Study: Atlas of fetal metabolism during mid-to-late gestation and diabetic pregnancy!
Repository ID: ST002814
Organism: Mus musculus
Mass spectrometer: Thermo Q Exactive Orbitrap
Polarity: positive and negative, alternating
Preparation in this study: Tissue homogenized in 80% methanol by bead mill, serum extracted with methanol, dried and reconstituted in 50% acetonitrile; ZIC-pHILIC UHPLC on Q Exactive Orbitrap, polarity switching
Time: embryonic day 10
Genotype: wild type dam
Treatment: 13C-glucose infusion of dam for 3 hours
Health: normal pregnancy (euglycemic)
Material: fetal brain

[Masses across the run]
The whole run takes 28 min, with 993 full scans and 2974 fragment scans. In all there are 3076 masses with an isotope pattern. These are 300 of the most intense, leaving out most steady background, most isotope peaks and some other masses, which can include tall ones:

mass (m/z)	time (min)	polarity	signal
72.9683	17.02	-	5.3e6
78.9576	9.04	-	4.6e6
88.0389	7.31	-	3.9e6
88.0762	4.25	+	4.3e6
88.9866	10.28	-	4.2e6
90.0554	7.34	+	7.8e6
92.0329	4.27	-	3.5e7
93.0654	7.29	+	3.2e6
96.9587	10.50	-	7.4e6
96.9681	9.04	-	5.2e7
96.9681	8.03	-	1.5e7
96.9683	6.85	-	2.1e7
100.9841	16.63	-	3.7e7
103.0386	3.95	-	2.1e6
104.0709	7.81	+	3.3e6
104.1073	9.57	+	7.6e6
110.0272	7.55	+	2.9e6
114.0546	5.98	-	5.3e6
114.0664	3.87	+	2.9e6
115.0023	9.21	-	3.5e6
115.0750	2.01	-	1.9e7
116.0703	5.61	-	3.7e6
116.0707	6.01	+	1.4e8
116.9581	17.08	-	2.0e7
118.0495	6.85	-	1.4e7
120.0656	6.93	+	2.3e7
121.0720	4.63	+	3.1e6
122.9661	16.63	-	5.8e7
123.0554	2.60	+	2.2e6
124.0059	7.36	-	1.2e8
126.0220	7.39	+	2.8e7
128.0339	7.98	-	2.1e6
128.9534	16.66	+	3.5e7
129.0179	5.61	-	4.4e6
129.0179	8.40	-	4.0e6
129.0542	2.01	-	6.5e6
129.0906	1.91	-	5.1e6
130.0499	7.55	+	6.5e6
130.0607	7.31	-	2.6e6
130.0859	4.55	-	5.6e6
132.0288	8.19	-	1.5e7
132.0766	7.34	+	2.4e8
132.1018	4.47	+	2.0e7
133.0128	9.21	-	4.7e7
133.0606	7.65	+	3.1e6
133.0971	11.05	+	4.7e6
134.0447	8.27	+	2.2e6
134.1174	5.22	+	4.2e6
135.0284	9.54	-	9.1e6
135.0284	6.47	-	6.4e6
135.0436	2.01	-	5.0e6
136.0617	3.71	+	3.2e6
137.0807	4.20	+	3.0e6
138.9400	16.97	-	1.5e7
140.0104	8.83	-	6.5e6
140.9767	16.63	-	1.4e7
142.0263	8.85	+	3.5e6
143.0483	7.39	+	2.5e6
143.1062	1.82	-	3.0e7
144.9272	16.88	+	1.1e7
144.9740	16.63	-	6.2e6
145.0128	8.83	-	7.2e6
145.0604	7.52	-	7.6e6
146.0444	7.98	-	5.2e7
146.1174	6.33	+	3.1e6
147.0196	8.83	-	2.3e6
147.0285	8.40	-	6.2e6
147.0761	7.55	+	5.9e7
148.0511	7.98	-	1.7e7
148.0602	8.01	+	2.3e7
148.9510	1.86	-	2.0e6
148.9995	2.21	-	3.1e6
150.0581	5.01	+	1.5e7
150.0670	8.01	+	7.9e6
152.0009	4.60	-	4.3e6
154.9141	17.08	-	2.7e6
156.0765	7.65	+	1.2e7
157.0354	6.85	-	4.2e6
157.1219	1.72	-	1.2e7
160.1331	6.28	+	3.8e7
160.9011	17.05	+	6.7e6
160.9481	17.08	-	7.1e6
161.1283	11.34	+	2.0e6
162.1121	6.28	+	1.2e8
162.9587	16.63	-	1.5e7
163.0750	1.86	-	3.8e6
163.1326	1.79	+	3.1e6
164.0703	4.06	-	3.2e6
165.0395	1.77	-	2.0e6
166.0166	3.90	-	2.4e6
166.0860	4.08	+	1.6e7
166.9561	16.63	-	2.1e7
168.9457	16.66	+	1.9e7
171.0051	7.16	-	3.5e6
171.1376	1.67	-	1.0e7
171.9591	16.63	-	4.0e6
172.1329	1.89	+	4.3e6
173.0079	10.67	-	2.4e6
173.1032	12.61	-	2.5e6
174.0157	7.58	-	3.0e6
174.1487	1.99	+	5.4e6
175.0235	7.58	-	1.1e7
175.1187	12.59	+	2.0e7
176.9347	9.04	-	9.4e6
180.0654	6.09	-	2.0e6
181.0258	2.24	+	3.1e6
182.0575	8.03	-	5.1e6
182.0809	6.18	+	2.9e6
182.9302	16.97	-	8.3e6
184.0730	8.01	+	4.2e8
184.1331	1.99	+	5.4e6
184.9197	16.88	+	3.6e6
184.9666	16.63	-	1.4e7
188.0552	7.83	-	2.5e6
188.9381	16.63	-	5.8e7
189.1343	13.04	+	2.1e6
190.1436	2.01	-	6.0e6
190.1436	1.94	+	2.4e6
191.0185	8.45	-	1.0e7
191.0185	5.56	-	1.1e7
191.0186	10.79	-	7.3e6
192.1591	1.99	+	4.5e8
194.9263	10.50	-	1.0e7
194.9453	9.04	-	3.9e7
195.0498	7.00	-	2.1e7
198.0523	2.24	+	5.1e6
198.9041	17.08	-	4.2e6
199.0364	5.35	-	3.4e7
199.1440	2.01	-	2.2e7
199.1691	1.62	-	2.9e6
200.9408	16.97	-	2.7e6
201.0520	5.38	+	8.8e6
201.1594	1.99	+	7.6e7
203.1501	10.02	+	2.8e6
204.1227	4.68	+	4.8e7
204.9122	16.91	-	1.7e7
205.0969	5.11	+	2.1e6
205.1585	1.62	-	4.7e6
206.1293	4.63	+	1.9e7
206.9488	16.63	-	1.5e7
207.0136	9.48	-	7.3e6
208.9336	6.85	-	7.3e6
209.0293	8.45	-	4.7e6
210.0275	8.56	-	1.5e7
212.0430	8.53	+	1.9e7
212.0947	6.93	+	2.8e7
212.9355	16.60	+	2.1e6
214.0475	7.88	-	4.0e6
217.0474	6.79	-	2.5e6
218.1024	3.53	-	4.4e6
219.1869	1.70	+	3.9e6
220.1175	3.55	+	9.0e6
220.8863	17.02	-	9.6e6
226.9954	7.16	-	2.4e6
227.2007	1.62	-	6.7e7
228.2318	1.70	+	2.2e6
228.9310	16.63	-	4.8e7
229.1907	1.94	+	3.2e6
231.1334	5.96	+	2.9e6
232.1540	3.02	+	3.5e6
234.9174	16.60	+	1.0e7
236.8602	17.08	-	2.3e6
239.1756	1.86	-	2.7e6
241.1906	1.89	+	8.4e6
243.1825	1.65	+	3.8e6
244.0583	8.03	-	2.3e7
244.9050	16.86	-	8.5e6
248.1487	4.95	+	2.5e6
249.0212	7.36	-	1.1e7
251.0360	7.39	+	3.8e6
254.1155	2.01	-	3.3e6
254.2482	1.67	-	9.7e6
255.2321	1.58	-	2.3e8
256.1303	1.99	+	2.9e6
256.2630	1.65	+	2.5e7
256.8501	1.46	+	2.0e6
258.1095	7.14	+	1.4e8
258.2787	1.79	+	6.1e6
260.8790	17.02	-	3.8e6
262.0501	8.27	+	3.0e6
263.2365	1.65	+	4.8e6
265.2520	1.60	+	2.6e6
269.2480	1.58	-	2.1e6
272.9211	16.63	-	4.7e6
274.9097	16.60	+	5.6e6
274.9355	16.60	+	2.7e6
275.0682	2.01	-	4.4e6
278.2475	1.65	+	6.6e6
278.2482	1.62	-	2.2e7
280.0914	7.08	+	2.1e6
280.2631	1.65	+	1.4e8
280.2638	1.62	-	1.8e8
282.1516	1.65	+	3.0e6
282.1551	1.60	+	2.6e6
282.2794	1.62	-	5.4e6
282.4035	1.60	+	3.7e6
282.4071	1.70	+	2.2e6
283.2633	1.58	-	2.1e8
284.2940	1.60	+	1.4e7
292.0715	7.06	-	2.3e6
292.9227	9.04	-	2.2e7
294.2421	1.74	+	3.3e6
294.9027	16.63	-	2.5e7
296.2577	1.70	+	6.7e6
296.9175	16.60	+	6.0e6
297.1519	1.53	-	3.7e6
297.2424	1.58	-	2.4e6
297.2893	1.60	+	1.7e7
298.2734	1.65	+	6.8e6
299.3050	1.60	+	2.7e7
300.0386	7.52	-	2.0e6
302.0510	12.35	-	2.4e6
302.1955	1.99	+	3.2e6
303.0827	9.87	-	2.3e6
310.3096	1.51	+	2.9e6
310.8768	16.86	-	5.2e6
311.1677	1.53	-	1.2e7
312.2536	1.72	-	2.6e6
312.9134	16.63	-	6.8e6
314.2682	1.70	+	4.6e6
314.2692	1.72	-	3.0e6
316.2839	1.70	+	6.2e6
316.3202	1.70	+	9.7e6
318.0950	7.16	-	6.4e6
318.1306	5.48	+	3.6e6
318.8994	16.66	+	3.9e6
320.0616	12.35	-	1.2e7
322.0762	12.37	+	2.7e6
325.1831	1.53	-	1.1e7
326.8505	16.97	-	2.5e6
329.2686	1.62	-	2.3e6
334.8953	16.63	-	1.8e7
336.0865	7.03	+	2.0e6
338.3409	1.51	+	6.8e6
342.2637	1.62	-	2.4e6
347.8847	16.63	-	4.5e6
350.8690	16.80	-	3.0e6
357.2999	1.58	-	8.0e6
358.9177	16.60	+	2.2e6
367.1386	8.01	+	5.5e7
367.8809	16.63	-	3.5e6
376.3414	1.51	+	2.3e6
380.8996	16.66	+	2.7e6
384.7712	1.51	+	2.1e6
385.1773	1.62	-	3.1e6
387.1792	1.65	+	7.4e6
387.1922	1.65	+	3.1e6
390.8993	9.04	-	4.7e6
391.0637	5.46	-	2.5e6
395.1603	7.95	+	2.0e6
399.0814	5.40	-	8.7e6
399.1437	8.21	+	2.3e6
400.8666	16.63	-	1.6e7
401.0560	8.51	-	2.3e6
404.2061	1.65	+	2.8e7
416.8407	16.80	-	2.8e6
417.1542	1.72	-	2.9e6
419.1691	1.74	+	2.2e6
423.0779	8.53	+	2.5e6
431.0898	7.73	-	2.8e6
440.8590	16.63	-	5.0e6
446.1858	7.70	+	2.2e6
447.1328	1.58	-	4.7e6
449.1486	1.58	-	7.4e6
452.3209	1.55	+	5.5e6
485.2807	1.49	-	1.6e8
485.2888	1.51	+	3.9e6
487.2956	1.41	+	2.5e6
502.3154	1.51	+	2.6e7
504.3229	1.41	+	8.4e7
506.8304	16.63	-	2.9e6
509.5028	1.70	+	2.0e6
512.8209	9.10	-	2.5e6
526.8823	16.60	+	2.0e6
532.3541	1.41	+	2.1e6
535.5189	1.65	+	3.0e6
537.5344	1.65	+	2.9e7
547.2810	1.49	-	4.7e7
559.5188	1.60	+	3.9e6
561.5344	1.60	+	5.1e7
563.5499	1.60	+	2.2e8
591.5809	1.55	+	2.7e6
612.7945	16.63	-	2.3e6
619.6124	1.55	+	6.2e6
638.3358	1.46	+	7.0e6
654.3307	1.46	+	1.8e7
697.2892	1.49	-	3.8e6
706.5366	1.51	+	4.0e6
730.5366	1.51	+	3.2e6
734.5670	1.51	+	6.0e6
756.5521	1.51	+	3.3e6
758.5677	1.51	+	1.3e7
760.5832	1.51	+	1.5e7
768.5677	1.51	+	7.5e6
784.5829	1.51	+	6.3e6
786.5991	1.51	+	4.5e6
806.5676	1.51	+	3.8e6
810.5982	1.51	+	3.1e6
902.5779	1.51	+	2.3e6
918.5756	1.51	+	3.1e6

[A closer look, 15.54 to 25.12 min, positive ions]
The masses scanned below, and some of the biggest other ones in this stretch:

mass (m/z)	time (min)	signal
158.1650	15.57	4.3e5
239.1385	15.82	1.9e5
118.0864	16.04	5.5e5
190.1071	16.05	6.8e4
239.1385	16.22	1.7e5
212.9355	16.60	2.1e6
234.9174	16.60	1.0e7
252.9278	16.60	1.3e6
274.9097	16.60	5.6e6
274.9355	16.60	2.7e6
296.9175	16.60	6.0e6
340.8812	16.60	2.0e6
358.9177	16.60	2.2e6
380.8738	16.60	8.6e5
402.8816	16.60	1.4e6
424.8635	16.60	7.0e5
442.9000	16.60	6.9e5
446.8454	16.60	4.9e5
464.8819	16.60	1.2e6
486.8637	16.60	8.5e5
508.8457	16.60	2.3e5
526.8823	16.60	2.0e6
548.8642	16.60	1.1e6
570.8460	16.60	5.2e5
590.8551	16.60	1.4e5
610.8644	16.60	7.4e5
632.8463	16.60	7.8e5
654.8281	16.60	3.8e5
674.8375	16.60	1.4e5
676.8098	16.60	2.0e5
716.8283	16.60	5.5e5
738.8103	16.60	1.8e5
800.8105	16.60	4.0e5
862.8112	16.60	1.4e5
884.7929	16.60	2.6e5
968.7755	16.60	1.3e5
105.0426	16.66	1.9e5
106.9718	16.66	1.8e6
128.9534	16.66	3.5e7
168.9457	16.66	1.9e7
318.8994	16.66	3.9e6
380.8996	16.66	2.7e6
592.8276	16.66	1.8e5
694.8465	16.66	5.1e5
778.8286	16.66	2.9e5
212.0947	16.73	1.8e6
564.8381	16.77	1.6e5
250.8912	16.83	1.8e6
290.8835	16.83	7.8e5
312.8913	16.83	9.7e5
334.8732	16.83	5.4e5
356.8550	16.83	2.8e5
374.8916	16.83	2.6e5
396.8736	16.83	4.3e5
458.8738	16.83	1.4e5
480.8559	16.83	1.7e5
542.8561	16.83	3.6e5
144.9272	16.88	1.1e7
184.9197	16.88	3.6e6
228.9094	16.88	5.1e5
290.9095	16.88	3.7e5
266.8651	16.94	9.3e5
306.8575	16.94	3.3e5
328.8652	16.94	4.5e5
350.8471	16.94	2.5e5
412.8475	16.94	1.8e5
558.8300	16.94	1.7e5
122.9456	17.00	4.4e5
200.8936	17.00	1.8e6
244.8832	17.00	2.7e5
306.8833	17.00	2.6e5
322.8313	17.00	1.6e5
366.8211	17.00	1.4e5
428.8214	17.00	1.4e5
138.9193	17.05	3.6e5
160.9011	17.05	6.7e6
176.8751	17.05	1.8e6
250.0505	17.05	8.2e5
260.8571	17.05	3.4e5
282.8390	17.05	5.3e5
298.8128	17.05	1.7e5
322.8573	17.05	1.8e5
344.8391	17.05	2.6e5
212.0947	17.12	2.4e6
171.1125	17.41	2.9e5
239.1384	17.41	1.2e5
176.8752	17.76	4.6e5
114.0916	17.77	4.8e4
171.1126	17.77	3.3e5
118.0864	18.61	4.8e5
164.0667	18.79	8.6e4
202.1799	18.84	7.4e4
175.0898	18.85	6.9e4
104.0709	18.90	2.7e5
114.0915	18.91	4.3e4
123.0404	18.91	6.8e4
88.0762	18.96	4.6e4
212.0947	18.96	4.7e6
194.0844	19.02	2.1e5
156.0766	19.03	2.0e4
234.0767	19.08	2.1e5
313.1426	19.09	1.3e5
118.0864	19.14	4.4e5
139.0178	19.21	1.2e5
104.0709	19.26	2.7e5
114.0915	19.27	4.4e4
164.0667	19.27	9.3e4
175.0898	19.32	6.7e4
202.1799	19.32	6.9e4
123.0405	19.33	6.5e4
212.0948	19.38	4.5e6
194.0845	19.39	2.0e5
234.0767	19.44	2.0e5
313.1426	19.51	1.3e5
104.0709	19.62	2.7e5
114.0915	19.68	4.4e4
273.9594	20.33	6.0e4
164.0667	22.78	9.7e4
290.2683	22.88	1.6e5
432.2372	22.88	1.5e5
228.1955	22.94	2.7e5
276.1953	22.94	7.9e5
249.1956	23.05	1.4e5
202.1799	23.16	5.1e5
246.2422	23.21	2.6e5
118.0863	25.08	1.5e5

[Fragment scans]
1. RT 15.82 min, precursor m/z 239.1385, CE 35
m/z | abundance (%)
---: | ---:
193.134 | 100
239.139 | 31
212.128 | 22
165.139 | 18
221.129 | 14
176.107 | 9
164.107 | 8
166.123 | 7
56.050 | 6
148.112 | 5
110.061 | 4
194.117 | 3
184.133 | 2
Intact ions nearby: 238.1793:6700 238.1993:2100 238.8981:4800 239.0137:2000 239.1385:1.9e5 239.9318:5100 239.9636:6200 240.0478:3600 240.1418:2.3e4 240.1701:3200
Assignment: Composition C12H19N2O3+; not identified further.
Ranked candidates for C12H18N2O3 [M+H]+:
- O=C(O)C1C2CNCC(C2)C2CCCC(=O)N21 4%
- 2-amino-6-(2-formyl-5-methylpyrrol-1-yl)hexanoic acid, Cc1ccc(C=O)n1CCCCC(N)C(=O)O (in silico) 4%
- O=C(O)C1CC2(CN1)CC1(CCCC1)NC2=O 3%
- not listed 89%
Peak assignments:
- 239.139 C12H19N2O3+ precursor
- 221.129 C12H17N2O2+ (loss of H2O)
- 212.128 C11H18NO3+ (loss of HCN)
- 193.134 C11H17N2O+ (loss of CH2O2)
- 176.107 C11H14NO+ (loss of CH5NO2)
- 166.123 C10H16NO+ (loss of C2H3NO2)
- 165.139 C10H17N2+ (loss of C2H2O3)
- 164.107 C10H14NO+ (loss of C2H5NO2)
- 148.112 C10H14N+ (loss of C2H5NO3)
- 56.050 C3H6N+ (loss of C9H13NO3)

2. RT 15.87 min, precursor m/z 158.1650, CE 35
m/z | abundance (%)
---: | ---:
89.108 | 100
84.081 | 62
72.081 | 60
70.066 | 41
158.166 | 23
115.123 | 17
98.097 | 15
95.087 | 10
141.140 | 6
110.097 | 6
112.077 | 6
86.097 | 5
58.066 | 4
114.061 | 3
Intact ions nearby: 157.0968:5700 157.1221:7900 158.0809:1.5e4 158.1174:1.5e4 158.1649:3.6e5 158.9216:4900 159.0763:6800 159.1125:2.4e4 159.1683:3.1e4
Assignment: C8H20N3+; most likely C8H19N3 as [M+H]+. No structure assigned.
Ranked candidates for C8H19N3 [M+H]+:
- NCC=CCNCCCCN (in silico) 15%
- CNCCCNCC=CCN (in silico) 3%
- not listed 82%
Peak assignments:
- 158.166 C8H20N3+ precursor
- 141.140 C8H17N2+ (loss of NH3)
- 115.123 C6H15N2+ (loss of C2H5N)
- 98.097 C6H12N+ (loss of C2H8N2)
- 89.108 C4H13N2+ (loss of C4H7N)
- 86.097 C5H12N+ (loss of C3H8N2)
- 84.081 C5H10N+ (loss of C3H10N2)
- 72.081 C4H10N+ (loss of C4H10N2)
- 70.066 C4H8N+ (loss of C4H12N2)

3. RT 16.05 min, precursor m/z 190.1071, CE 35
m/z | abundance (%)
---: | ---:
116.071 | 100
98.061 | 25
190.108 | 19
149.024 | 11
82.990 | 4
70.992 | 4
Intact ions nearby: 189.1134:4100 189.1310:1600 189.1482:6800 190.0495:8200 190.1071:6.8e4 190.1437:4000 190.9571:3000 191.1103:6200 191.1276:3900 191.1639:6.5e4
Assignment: Composition C8H16NO4+; not identified further.
Peak assignments:
- 190.108 C8H16NO4+ precursor
- 116.071 C5H10NO2+ (loss of C3H6O2)
- 98.061 C5H8NO+ (loss of C3H8O3)

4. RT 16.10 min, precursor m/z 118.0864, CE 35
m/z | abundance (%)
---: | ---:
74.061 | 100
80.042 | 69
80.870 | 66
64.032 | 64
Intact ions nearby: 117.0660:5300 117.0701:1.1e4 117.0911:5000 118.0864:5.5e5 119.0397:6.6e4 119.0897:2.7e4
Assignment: Composition C5H12NO2+; not identified further.
Peak assignments:
- 74.061 C3H8NO+ (loss of C2H4O)
- 64.032 C5H4+•

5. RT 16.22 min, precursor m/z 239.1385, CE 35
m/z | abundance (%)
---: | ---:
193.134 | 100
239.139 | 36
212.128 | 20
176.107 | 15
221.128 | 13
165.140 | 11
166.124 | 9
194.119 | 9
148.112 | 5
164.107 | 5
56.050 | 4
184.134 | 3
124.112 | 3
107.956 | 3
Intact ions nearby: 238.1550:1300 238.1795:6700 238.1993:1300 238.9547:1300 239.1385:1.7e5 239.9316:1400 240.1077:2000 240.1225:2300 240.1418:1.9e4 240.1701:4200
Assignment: Composition C12H19N2O3+; not identified further.
Ranked candidates for C12H18N2O3 [M+H]+:
- O=C(O)C1C2CNCC(C2)C2CCCC(=O)N21 4%
- 2-amino-6-(2-formyl-5-methylpyrrol-1-yl)hexanoic acid, Cc1ccc(C=O)n1CCCCC(N)C(=O)O (in silico) 4%
- O=C(O)C1CC2(CN1)CC1(CCCC1)NC2=O 3%
- not listed 89%
Peak assignments:
- 239.139 C12H19N2O3+ precursor
- 221.128 C12H17N2O2+ (loss of H2O)
- 212.128 C11H18NO3+ (loss of HCN)
- 194.119 C11H16NO2+ (loss of CH3NO)
- 193.134 C11H17N2O+ (loss of CH2O2)
- 176.107 C11H14NO+ (loss of CH5NO2)
- 166.124 C10H16NO+ (loss of C2H3NO2)
- 165.140 C10H17N2+ (loss of C2H2O3)
- 164.107 C10H14NO+ (loss of C2H5NO2)
- 148.112 C10H14N+ (loss of C2H5NO3)
- 56.050 C3H6N+ (loss of C9H13NO3)

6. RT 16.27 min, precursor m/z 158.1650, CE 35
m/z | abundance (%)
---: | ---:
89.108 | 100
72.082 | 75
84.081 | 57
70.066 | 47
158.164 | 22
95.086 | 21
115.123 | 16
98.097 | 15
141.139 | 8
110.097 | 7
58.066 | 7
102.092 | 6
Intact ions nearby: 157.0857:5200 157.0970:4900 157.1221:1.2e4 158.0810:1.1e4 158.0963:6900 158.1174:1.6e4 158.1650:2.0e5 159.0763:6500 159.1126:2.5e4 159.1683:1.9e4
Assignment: C8H20N3+; most likely C8H19N3 as [M+H]+. No structure assigned. Class: Organonitrogen compounds.
Ranked candidates for C8H19N3 [M+H]+:
- NCC=CCNCCCCN (in silico) 15%
- CNCCCNCC=CCN (in silico) 3%
- not listed 82%
Peak assignments:
- 158.164 C8H20N3+ precursor
- 141.139 C8H17N2+ (loss of NH3)
- 115.123 C6H15N2+ (loss of C2H5N)
- 98.097 C6H12N+ (loss of C2H8N2)
- 89.108 C4H13N2+ (loss of C4H7N)
- 84.081 C5H10N+ (loss of C3H10N2)
- 72.082 C4H10N+ (loss of C4H10N2)
- 70.066 C4H8N+ (loss of C4H12N2)
- 58.066 C3H8N+ (loss of C5H12N2)

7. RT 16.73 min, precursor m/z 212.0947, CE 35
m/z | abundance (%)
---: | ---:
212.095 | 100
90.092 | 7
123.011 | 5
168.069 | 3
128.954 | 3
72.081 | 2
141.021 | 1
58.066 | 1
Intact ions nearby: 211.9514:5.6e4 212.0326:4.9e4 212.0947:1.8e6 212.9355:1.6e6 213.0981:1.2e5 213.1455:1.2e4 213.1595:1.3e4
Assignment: Composition C7H18NO4S+; not identified further.
Peak assignments:
- 212.095 C7H18NO4S+ precursor
- 168.069 C5H14NO3S+ (loss of C2H4O)
- 141.021 C3H9O4S+ (loss of C4H9N)
- 123.011 C3H7O3S+ (loss of C4H11NO)
- 90.092 C4H12NO+ (loss of C3H6O3S)
- 72.081 C4H10N+ (loss of C3H8O4S)
- 58.066 C3H8N+ (loss of C4H10O4S)

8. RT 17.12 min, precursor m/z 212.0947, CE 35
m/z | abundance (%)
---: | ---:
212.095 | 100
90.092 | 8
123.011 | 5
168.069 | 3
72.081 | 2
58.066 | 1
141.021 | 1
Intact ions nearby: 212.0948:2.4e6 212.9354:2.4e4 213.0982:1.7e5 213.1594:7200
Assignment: Composition C7H18NO4S+; not identified further.
Peak assignments:
- 212.095 C7H18NO4S+ precursor
- 168.069 C5H14NO3S+ (loss of C2H4O)
- 141.021 C3H9O4S+ (loss of C4H9N)
- 123.011 C3H7O3S+ (loss of C4H11NO)
- 90.092 C4H12NO+ (loss of C3H6O3S)
- 72.081 C4H10N+ (loss of C3H8O4S)
- 58.066 C3H8N+ (loss of C4H10O4S)

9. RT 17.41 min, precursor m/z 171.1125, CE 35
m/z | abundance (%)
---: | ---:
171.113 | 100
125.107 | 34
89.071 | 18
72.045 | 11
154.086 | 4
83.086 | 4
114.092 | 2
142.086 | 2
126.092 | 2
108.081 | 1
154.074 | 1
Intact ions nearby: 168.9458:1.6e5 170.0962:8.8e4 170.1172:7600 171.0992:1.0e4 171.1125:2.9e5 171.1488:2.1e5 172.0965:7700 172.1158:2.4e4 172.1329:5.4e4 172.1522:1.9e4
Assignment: Composition C8H15N2O2+; not identified further.
Ranked candidates for C8H14N2O2 [M+H]+:
- 1,5-diazecane-2,6-dione, O=C1CCCCNC(=O)CCN1 10%
- not listed 90%
Peak assignments:
- 171.113 C8H15N2O2+ precursor
- 154.086 C8H12NO2+ (loss of NH3)
- 142.086 C7H12NO2+ (loss of CH3N)
- 126.092 C7H12NO+ (loss of CH3NO)
- 125.107 C7H13N2+ (loss of CH2O2)
- 114.092 C6H12NO+ (loss of C2H3NO)
- 108.081 C7H10N+ (loss of CH5NO2)
- 89.071 C3H9N2O+ (loss of C5H6O)
- 83.086 C6H11+ (loss of C2H4N2O2)
- 72.045 C3H6NO+ (loss of C5H9NO)

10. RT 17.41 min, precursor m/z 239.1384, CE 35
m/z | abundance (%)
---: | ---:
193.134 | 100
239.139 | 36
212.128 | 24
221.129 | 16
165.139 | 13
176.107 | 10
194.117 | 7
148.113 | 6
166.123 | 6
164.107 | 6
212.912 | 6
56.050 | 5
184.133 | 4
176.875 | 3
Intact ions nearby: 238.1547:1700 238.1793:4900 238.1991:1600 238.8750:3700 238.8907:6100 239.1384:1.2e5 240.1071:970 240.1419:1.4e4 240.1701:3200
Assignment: Composition C12H19N2O3+; not identified further.
Ranked candidates for C12H18N2O3 [M+H]+:
- O=C(O)C1C2CNCC(C2)C2CCCC(=O)N21 4%
- 2-amino-6-(2-formyl-5-methylpyrrol-1-yl)hexanoic acid, Cc1ccc(C=O)n1CCCCC(N)C(=O)O (in silico) 4%
- O=C(O)C1CC2(CN1)CC1(CCCC1)NC2=O 3%
- not listed 89%
Peak assignments:
- 239.139 C12H19N2O3+ precursor
- 221.129 C12H17N2O2+ (loss of H2O)
- 212.128 C11H18NO3+ (loss of HCN)
- 194.117 C11H16NO2+ (loss of CH3NO)
- 193.134 C11H17N2O+ (loss of CH2O2)
- 176.107 C11H14NO+ (loss of CH5NO2)
- 166.123 C10H16NO+ (loss of C2H3NO2)
- 165.139 C10H17N2+ (loss of C2H2O3)
- 164.107 C10H14NO+ (loss of C2H5NO2)
- 148.113 C10H14N+ (loss of C2H5NO3)
- 56.050 C3H6N+ (loss of C9H13NO3)

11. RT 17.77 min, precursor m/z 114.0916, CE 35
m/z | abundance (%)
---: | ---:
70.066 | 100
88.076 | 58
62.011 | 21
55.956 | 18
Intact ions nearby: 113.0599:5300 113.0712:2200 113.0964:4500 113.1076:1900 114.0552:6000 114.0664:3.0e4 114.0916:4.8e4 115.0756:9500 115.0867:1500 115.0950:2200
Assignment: Composition C6H12NO+; not identified further.
Ranked candidates for C6H11NO [M+H]+:
- 2,4,5-trimethyl-2,5-dihydro-1,3-oxazole, CC1=NC(C)OC1C 14%
- not listed 86%
Peak assignments:
- 88.076 C4H10NO+ (loss of C2H2)
- 70.066 C4H8N+ (loss of C2H4O)

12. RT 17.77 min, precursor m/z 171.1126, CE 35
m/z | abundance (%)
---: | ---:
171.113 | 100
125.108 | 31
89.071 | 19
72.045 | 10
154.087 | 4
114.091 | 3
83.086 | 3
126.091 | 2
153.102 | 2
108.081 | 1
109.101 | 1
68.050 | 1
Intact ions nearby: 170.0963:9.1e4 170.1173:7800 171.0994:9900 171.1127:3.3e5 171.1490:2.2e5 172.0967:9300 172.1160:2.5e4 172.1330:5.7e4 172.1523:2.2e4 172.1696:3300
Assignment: Composition C8H15N2O2+; not identified further.
Ranked candidates for C8H14N2O2 [M+H]+:
- 1,5-diazecane-2,6-dione, O=C1CCCCNC(=O)CCN1 10%
- not listed 90%
Peak assignments:
- 171.113 C8H15N2O2+ precursor
- 154.087 C8H12NO2+ (loss of NH3)
- 153.102 C8H13N2O+ (loss of H2O)
- 126.091 C7H12NO+ (loss of CH3NO)
- 125.108 C7H13N2+ (loss of CH2O2)
- 114.091 C6H12NO+ (loss of C2H3NO)
- 89.071 C3H9N2O+ (loss of C5H6O)
- 83.086 C6H11+ (loss of C2H4N2O2)
- 72.045 C3H6NO+ (loss of C5H9NO)

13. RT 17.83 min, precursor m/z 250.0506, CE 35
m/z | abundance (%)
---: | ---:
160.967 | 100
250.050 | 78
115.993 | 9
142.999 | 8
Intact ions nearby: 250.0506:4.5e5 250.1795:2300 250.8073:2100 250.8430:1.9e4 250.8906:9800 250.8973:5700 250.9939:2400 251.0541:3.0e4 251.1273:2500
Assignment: Composition C7H17KNO4S+; not identified further. Another ion of the same compound would help confirm this.
Peak assignments:
- 250.050 C7H17KNO4S+ precursor
- 160.967 C3H6KO3S+ (loss of C4H11NO)
- 115.993 C2H7KNS+ (loss of C5H10O4)

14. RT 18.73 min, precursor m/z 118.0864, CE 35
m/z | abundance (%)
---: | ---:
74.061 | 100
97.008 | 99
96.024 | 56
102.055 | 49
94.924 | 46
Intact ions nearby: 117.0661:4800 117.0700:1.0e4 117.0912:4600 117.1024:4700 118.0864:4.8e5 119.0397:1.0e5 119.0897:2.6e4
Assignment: Composition C5H12NO2+; not identified further. Some main peaks are unassigned, so the spectrum may be mixed.

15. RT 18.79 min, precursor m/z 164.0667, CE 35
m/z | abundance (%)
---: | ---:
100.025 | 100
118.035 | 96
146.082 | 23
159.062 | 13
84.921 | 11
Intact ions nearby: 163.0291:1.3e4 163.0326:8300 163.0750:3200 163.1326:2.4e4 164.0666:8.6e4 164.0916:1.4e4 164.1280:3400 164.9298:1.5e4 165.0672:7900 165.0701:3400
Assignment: Reads as magnesium adduct ion (MgC6H10N3O+).

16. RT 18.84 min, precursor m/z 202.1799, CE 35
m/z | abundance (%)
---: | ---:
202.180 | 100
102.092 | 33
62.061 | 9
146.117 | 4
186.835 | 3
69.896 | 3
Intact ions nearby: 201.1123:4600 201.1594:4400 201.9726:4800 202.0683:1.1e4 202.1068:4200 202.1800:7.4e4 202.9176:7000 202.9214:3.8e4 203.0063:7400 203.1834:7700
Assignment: Likely 4-Hydroxy-1-(2-hydroxyethyl)-2,2,6,6-tetramethylpiperidine, CC1(C)CC(O)CC(C)(C)N1CCO (C11H23NO2, [M+H]+).
Ranked candidates for C11H23NO2 [M+H]+:
- 4-Hydroxy-1-(2-hydroxyethyl)-2,2,6,6-tetramethylpiperidine, CC1(C)CC(O)CC(C)(C)N1CCO 77%
- not listed 23%
Peak assignments:
- 202.180 C11H24NO2+ precursor
- 146.117 C7H16NO2+ (loss of C4H8)
- 102.092 C5H12NO+ (loss of C6H12O)
- 62.061 C2H8NO+ (loss of C9H16O)

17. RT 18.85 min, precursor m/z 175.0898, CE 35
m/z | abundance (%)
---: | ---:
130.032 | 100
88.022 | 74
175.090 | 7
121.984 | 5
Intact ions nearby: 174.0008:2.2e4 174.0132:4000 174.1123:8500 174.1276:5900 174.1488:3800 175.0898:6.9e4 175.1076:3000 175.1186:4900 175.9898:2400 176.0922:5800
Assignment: C7H15N2OS+; most likely C7H14N2OS as [M+H]+. No structure assigned.
Ranked candidates for C7H14N2OS [M+H]+:
- N,N-dimethylmorpholine-4-carbothioamide, CN(C)C(=S)N1CCOCC1 33%
- not listed 67%
Peak assignments:
- 175.090 C7H15N2OS+ precursor
- 130.032 C5H8NOS+ (loss of C2H7N)
- 88.022 C3H6NS+ (loss of C4H9NO)

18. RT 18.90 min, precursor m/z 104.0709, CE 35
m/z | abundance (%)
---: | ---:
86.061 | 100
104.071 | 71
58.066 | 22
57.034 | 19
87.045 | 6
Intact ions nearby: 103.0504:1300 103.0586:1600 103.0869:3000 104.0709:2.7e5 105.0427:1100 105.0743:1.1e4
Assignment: [M+H]+ of C4H9NO2; best candidate, uncertain: 3-aminoisobutanoic acid, CC(CN)C(=O)O.
Ranked candidates for C4H9NO2 [M+H]+:
- 3-aminoisobutanoic acid, CC(CN)C(=O)O 62%
- not listed 38%
Peak assignments:
- 104.071 C4H10NO2+ precursor
- 87.045 C4H7O2+ (loss of NH3)
- 86.061 C4H8NO+ (loss of H2O)
- 58.066 C3H8N+ (loss of CH2O2)
- 57.034 C3H5O+ (loss of CH5NO)

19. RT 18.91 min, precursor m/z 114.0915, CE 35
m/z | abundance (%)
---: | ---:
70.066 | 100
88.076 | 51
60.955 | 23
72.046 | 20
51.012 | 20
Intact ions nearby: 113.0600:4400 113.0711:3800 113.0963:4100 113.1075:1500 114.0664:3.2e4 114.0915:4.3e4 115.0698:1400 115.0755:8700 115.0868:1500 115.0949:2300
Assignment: Composition C6H12NO+; not identified further.
Peak assignments:
- 88.076 C4H10NO+ (loss of C2H2)
- 70.066 C4H8N+ (loss of C2H4O)

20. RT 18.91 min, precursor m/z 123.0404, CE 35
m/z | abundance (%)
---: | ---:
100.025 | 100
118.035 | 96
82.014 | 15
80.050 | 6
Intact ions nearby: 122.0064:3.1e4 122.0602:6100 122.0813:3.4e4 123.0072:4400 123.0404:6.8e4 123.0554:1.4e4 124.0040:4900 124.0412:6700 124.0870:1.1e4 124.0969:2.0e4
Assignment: Reads as magnesium adduct ion (MgC4H7N2O+).

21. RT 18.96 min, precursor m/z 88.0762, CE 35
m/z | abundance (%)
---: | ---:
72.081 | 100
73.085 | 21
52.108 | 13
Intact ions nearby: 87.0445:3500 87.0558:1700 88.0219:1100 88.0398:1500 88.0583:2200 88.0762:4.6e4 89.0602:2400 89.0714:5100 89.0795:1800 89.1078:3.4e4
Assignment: Composition C4H10NO+; not identified further.

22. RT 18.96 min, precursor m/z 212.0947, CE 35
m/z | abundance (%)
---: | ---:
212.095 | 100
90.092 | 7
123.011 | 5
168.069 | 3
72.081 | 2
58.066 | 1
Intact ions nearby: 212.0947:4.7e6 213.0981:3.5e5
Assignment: Composition C7H18NO4S+; not identified further.
Peak assignments:
- 212.095 C7H18NO4S+ precursor
- 168.069 C5H14NO3S+ (loss of C2H4O)
- 123.011 C3H7O3S+ (loss of C4H11NO)
- 90.092 C4H12NO+ (loss of C3H6O3S)
- 72.081 C4H10N+ (loss of C3H8O4S)

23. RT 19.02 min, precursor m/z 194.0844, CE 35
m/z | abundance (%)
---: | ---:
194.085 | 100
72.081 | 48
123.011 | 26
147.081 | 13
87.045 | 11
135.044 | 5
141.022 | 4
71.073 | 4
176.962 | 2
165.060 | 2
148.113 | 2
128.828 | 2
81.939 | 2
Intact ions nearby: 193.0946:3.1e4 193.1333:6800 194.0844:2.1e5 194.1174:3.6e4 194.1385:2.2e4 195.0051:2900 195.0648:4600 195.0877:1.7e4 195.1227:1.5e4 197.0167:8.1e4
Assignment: Ion formula probably C7H16NO3S+.
Peak assignments:
- 194.085 C7H16NO3S+ precursor
- 123.011 C3H7O3S+ (loss of C4H9N)
- 87.045 C4H7O2+ (loss of C3H9NOS)
- 72.081 C4H10N+ (loss of C3H6O3S)

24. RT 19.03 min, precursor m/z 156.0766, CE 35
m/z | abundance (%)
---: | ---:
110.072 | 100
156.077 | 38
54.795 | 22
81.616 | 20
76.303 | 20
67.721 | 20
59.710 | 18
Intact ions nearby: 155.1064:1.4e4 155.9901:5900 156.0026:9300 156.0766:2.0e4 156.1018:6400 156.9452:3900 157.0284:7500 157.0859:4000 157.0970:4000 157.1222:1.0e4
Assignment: Composition C6H10N3O2+; not identified further. A better scan would help confirm this. The spectrum may be mixed.

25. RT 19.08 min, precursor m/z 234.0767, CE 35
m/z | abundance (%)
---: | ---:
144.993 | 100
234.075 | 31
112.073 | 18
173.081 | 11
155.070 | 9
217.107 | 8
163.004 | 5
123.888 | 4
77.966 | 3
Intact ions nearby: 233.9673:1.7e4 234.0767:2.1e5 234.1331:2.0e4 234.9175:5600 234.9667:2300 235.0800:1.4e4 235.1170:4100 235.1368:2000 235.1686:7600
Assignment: [M+Na]+ of C7H17NO4S; best candidate, uncertain: C[N+](C)(CCO)CCCS(=O)(=O)[O-].
Ranked candidates for C7H17NO4S [M+Na]+:
- C[N+](C)(CCO)CCCS(=O)(=O)[O-] 59%
- not listed 41%
Peak assignments:
- 234.075 C7H17NNaO4S+ precursor
- 163.004 C3H8NaO4S+ (loss of C4H9N)
- 144.993 C3H6NaO3S+ (loss of C4H11NO)
- 112.073 C4H11NNaO+ (loss of C3H6O3S)

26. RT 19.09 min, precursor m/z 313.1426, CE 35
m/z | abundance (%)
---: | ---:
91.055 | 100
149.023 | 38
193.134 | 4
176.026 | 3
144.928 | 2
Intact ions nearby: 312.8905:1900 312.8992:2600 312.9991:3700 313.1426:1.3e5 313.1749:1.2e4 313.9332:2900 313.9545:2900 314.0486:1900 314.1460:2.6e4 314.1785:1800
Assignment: Likely Benzyl butyl phthalate, CCCCOC(=O)c1ccccc1C(=O)OCc1ccccc1 or a close isomer (C19H20O4, [M+H]+). Class: Benzene and substituted derivatives.
Peak assignments:
- 149.023 C8H5O3+ (loss of C11H16O)
- 91.055 C7H7+

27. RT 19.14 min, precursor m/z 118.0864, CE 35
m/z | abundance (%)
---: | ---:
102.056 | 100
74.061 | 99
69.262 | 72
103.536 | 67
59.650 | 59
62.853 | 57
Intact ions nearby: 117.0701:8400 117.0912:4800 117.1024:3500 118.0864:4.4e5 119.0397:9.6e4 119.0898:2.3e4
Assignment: Ion formula probably C5H12NO2+. Some main peaks are unassigned, so the spectrum may be mixed.

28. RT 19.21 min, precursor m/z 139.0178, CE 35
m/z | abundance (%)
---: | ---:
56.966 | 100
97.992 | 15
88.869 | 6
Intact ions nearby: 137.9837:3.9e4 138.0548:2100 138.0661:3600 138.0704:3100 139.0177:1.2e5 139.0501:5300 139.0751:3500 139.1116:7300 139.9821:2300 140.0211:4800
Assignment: Reads as calcium adduct ion (CaC4H7N2O+). A better scan would help confirm this.

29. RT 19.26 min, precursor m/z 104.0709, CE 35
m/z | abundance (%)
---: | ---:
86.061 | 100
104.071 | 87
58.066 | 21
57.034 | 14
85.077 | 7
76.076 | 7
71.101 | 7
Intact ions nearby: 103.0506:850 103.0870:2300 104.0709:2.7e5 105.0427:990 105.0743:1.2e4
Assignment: [M+H]+ of C4H9NO2; best candidate, uncertain: 3-aminoisobutanoic acid, CC(CN)C(=O)O.
Ranked candidates for C4H9NO2 [M+H]+:
- 3-aminoisobutanoic acid, CC(CN)C(=O)O 62%
- not listed 38%
Peak assignments:
- 104.071 C4H10NO2+ precursor
- 86.061 C4H8NO+ (loss of H2O)
- 76.076 C3H10NO+ (loss of CO)
- 58.066 C3H8N+ (loss of CH2O2)
- 57.034 C3H5O+ (loss of CH5NO)

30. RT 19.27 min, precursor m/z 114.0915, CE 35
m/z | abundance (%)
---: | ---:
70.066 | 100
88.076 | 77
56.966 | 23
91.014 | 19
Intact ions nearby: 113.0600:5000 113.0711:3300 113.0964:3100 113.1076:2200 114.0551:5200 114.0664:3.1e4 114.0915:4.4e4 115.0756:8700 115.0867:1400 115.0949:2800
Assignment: Composition C6H12NO+; not identified further.
Peak assignments:
- 88.076 C4H10NO+ (loss of C2H2)
- 70.066 C4H8N+ (loss of C2H4O)

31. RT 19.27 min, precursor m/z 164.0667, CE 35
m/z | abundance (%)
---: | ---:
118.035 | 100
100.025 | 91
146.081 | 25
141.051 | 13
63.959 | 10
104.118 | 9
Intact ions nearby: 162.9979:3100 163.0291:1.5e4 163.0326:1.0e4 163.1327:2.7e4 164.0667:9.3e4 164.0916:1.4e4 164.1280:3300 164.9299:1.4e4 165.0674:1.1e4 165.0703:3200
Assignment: Reads as magnesium adduct ion (MgC6H10N3O+).

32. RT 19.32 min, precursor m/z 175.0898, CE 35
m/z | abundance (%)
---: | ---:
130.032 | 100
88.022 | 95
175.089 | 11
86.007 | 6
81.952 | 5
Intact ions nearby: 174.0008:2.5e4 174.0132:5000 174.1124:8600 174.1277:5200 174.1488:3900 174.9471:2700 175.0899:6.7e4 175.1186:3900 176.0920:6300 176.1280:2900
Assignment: [M+H]+ of C7H14N2OS; best candidate, uncertain: N,N-dimethylmorpholine-4-carbothioamide, CN(C)C(=S)N1CCOCC1.
Ranked candidates for C7H14N2OS [M+H]+:
- N,N-dimethylmorpholine-4-carbothioamide, CN(C)C(=S)N1CCOCC1 59%
- not listed 41%
Peak assignments:
- 175.089 C7H15N2OS+ precursor
- 130.032 C5H8NOS+ (loss of C2H7N)
- 88.022 C3H6NS+ (loss of C4H9NO)
- 86.007 C3H4NS+ (loss of C4H11NO)

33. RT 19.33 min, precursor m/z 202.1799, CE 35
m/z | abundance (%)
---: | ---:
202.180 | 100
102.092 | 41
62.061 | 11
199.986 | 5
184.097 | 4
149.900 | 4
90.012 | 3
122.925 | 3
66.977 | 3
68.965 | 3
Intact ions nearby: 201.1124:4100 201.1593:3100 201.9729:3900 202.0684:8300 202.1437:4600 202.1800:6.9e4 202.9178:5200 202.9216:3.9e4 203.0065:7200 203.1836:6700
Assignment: Likely 4-Hydroxy-1-(2-hydroxyethyl)-2,2,6,6-tetramethylpiperidine, CC1(C)CC(O)CC(C)(C)N1CCO (C11H23NO2, [M+H]+).
Ranked candidates for C11H23NO2 [M+H]+:
- 4-Hydroxy-1-(2-hydroxyethyl)-2,2,6,6-tetramethylpiperidine, CC1(C)CC(O)CC(C)(C)N1CCO 75%
- not listed 25%
Peak assignments:
- 202.180 C11H24NO2+ precursor
- 102.092 C5H12NO+ (loss of C6H12O)
- 62.061 C2H8NO+ (loss of C9H16O)

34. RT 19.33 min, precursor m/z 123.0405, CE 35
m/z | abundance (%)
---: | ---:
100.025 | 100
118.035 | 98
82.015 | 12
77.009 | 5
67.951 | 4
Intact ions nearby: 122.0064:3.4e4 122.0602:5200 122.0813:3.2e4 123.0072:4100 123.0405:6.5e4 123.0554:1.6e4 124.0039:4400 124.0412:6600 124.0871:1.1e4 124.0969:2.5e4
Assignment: Reads as magnesium adduct ion (MgC4H7N2O+).

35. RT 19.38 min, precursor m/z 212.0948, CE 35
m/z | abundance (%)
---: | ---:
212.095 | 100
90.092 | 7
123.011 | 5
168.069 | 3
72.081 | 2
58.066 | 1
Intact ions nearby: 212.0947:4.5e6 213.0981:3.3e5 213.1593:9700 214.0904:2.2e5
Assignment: Composition C7H18NO4S+; not identified further. Class: Organic sulfonic acids and derivatives.
Peak assignments:
- 212.095 C7H18NO4S+ precursor
- 168.069 C5H14NO3S+ (loss of C2H4O)
- 123.011 C3H7O3S+ (loss of C4H11NO)
- 90.092 C4H12NO+ (loss of C3H6O3S)
- 72.081 C4H10N+ (loss of C3H8O4S)
- 58.066 C3H8N+ (loss of C4H10O4S)

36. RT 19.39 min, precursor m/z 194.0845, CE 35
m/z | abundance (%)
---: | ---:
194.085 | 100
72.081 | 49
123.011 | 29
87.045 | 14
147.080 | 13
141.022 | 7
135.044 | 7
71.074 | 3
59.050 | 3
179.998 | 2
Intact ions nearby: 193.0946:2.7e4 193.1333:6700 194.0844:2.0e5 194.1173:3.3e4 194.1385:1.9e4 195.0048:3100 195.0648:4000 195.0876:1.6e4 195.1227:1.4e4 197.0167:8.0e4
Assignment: C7H16NO3S+; most likely C7H17NO4S as [M+H-H2O]+. No structure assigned. A better scan would help confirm this.
Ranked candidates for C7H17NO4S [M+H-H2O]+:
- 3-[2-hydroxypropyl(methyl)amino]propane-1-sulfonic acid, CC(O)CN(C)CCCS(=O)(=O)O 32%
- not listed 68%
Peak assignments:
- 194.085 C7H16NO3S+ precursor
- 123.011 C3H7O3S+ (loss of C4H9N)
- 87.045 C4H7O2+ (loss of C3H9NOS)
- 72.081 C4H10N+ (loss of C3H6O3S)
- 59.050 C3H7O+ (loss of C4H9NO2S)

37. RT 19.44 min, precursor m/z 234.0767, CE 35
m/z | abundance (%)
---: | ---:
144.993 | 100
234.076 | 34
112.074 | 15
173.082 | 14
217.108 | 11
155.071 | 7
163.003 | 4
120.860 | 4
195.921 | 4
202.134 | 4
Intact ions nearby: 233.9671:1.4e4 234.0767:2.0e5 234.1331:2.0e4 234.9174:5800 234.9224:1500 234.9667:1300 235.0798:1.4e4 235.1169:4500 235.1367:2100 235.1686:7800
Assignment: [M+Na]+ of C7H17NO4S; best candidate, uncertain: C[N+](C)(CCO)CCCS(=O)(=O)[O-].
Ranked candidates for C7H17NO4S [M+Na]+:
- C[N+](C)(CCO)CCCS(=O)(=O)[O-] 59%
- not listed 41%
Peak assignments:
- 234.076 C7H17NNaO4S+ precursor
- 163.003 C3H8NaO4S+ (loss of C4H9N)
- 144.993 C3H6NaO3S+ (loss of C4H11NO)
- 112.074 C4H11NNaO+ (loss of C3H6O3S)

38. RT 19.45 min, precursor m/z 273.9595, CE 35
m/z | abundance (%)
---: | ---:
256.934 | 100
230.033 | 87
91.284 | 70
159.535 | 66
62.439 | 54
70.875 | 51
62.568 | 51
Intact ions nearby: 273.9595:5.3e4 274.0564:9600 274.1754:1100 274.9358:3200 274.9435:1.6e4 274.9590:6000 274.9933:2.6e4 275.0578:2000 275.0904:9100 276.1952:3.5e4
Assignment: Ion formula probably C6H5KNO9+. A better scan would help confirm this. Some main peaks are unassigned, so the spectrum may be mixed.

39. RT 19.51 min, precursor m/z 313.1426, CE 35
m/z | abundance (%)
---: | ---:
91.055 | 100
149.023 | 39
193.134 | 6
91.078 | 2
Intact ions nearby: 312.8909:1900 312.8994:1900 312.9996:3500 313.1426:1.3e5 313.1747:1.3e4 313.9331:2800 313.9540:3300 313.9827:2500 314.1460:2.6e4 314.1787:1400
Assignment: Likely Benzyl butyl phthalate, CCCCOC(=O)c1ccccc1C(=O)OCc1ccccc1 or a close isomer (C19H20O4, [M+H]+).
Peak assignments:
- 149.023 C8H5O3+ (loss of C11H16O)
- 91.055 C7H7+

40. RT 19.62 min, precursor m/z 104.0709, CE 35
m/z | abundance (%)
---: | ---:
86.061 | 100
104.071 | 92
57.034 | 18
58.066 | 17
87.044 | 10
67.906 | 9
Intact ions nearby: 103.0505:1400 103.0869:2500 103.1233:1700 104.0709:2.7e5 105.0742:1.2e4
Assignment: [M+H]+ of C4H9NO2; best candidate, uncertain: 3-aminoisobutanoic acid, CC(CN)C(=O)O.
Ranked candidates for C4H9NO2 [M+H]+:
- 3-aminoisobutanoic acid, CC(CN)C(=O)O 62%
- not listed 38%
Peak assignments:
- 104.071 C4H10NO2+ precursor
- 87.044 C4H7O2+ (loss of NH3)
- 86.061 C4H8NO+ (loss of H2O)
- 58.066 C3H8N+ (loss of CH2O2)
- 57.034 C3H5O+ (loss of CH5NO)

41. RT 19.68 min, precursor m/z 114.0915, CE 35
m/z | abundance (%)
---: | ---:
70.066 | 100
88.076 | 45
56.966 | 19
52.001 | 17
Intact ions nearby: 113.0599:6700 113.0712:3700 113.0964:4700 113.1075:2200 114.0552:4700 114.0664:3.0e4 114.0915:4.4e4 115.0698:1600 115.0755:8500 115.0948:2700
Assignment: Composition C6H12NO+; not identified further.
Peak assignments:
- 88.076 C4H10NO+ (loss of C2H2)
- 70.066 C4H8N+ (loss of C2H4O)

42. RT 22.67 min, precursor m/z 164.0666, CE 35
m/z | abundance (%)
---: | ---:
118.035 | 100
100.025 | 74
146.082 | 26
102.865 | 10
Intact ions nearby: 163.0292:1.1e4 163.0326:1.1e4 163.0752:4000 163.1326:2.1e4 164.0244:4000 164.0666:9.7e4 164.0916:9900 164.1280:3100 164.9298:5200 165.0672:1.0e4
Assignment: Reads as magnesium adduct ion (MgC6H10N3O+).

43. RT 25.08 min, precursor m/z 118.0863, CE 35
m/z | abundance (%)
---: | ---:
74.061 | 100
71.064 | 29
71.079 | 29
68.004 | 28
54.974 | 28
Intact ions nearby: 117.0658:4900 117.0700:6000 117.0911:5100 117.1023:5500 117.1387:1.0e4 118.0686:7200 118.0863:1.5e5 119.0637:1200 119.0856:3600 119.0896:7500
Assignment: Composition C5H12NO2+; not identified further. Some main peaks are unassigned, so the spectrum may be mixed.

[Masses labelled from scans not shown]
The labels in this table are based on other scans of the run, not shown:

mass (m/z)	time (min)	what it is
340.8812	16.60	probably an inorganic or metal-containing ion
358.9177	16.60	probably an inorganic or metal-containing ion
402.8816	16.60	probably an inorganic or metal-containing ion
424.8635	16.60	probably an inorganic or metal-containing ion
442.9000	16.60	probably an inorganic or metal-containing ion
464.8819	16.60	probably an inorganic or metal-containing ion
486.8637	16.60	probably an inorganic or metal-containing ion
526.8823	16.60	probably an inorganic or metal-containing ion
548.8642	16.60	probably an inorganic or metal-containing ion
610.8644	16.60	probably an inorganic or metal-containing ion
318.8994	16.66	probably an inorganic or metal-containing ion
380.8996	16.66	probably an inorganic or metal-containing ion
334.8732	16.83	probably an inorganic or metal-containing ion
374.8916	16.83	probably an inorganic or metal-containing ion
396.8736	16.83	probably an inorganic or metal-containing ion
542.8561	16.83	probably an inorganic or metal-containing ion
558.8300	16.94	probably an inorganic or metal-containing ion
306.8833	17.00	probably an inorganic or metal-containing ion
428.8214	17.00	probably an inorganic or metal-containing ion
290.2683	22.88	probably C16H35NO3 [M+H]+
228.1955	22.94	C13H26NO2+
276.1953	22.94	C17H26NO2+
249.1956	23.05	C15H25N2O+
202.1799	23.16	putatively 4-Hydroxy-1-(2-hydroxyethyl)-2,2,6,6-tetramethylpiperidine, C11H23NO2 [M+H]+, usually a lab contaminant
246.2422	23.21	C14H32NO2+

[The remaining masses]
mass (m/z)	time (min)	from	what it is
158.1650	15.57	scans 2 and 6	probably C8H19N3 [M+H]+
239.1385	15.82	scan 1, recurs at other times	C12H19N2O3+ (perhaps background, or a peak's tail)
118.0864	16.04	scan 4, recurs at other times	C5H12NO2+ (perhaps background, or a peak's tail)
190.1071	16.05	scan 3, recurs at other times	C8H16NO4+ (perhaps background, or a peak's tail)
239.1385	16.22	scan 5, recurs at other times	C12H19N2O3+ (perhaps background, or a peak's tail)
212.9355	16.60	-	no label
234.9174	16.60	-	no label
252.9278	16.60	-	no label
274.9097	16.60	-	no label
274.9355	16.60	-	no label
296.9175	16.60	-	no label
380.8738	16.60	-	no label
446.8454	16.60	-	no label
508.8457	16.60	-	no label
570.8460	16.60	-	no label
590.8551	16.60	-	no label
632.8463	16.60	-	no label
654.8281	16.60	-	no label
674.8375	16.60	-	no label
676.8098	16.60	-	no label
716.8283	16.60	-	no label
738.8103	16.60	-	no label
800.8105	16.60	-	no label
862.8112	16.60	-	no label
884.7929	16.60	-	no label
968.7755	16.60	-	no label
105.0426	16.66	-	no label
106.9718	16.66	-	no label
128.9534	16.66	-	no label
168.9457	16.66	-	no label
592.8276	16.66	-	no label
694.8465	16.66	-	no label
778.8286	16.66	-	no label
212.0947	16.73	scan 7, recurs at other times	C7H18NO4S+ (perhaps background, or a peak's tail)
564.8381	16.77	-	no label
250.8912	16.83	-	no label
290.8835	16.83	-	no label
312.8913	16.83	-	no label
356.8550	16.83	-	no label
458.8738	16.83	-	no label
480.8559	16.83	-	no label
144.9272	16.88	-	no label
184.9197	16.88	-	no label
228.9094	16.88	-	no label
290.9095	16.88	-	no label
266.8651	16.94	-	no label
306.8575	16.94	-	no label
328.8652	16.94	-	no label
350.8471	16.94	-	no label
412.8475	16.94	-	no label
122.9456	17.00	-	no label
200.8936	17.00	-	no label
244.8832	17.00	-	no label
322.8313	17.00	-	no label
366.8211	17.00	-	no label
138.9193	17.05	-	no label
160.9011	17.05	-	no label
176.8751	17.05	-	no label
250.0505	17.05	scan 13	probably C7H17KNO4S+
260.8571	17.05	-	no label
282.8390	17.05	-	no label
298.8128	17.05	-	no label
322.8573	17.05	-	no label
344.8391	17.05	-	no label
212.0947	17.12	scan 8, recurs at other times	C7H18NO4S+ (perhaps background, or a peak's tail)
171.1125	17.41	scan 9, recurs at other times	C8H15N2O2+ (perhaps background, or a peak's tail)
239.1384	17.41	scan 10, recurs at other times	C12H19N2O3+ (perhaps background, or a peak's tail)
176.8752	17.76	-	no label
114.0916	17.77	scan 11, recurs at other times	C6H12NO+ (perhaps background, or a peak's tail)
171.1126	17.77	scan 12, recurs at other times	C8H15N2O2+ (perhaps background, or a peak's tail)
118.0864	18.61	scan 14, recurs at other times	probably C5H12NO2+ (the spectrum may be mixed) (perhaps background, or a peak's tail)
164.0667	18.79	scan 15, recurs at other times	probably a magnesium adduct ion (perhaps background, or a peak's tail)
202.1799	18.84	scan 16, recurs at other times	likely 4-Hydroxy-1-(2-hydroxyethyl)-2,2,6,6-tetramethylpiperidine, C11H23NO2 [M+H]+, usually a lab contaminant (perhaps background, or a peak's tail)
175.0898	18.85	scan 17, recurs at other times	probably C7H14N2OS [M+H]+ (perhaps background, or a peak's tail)
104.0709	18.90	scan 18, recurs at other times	tentatively 3-aminoisobutanoic acid, C4H9NO2 [M+H]+ (perhaps background, or a peak's tail)
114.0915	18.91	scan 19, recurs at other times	C6H12NO+ (perhaps background, or a peak's tail)
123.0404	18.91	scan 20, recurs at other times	probably a magnesium adduct ion (perhaps background, or a peak's tail)
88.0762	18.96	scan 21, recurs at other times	probably C4H10NO+ (perhaps background, or a peak's tail)
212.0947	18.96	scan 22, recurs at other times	C7H18NO4S+ (perhaps background, or a peak's tail)
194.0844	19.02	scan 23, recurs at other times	tentatively C7H16NO3S+ (perhaps background, or a peak's tail)
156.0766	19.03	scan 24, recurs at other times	probably C6H10N3O2+ (the spectrum may be mixed) (perhaps background, or a peak's tail)
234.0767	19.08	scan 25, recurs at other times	tentatively C[N+](C)(CCO)CCCS(=O)(=O)[O-], C7H17NO4S [M+Na]+, usually a lab contaminant (perhaps background, or a peak's tail)
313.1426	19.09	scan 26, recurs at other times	likely Benzyl butyl phthalate or an isomer, C19H20O4 [M+H]+, usually a lab contaminant (perhaps background, or a peak's tail)
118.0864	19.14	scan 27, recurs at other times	tentatively C5H12NO2+ (the spectrum may be mixed) (perhaps background, or a peak's tail)
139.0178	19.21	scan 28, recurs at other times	probably a calcium adduct ion (perhaps background, or a peak's tail)
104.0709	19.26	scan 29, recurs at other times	tentatively 3-aminoisobutanoic acid, C4H9NO2 [M+H]+ (perhaps background, or a peak's tail)
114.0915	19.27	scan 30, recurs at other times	C6H12NO+ (perhaps background, or a peak's tail)
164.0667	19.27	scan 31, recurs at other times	probably a magnesium adduct ion (perhaps background, or a peak's tail)
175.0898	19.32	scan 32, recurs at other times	tentatively N,N-dimethylmorpholine-4-carbothioamide, C7H14N2OS [M+H]+ (perhaps background, or a peak's tail)
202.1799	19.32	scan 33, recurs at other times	likely 4-Hydroxy-1-(2-hydroxyethyl)-2,2,6,6-tetramethylpiperidine, C11H23NO2 [M+H]+, usually a lab contaminant (perhaps background, or a peak's tail)
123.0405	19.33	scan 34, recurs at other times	probably a magnesium adduct ion (perhaps background, or a peak's tail)
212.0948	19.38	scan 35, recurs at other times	C7H18NO4S+ (perhaps background, or a peak's tail)
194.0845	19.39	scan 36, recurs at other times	probably C7H17NO4S [M+H-H2O]+ (perhaps background, or a peak's tail)
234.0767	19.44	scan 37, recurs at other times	tentatively C[N+](C)(CCO)CCCS(=O)(=O)[O-], C7H17NO4S [M+Na]+, usually a lab contaminant (perhaps background, or a peak's tail)
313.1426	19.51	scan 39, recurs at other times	likely Benzyl butyl phthalate or an isomer, C19H20O4 [M+H]+, usually a lab contaminant (perhaps background, or a peak's tail)
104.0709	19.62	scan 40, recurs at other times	tentatively 3-aminoisobutanoic acid, C4H9NO2 [M+H]+ (perhaps background, or a peak's tail)
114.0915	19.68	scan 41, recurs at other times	C6H12NO+ (perhaps background, or a peak's tail)
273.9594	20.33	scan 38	tentatively C6H5KNO9+ (the spectrum may be mixed)
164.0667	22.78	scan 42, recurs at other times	probably a magnesium adduct ion (perhaps background, or a peak's tail)
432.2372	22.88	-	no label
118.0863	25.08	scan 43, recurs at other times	probably C5H12NO2+ (the spectrum may be mixed) (perhaps background, or a peak's tail)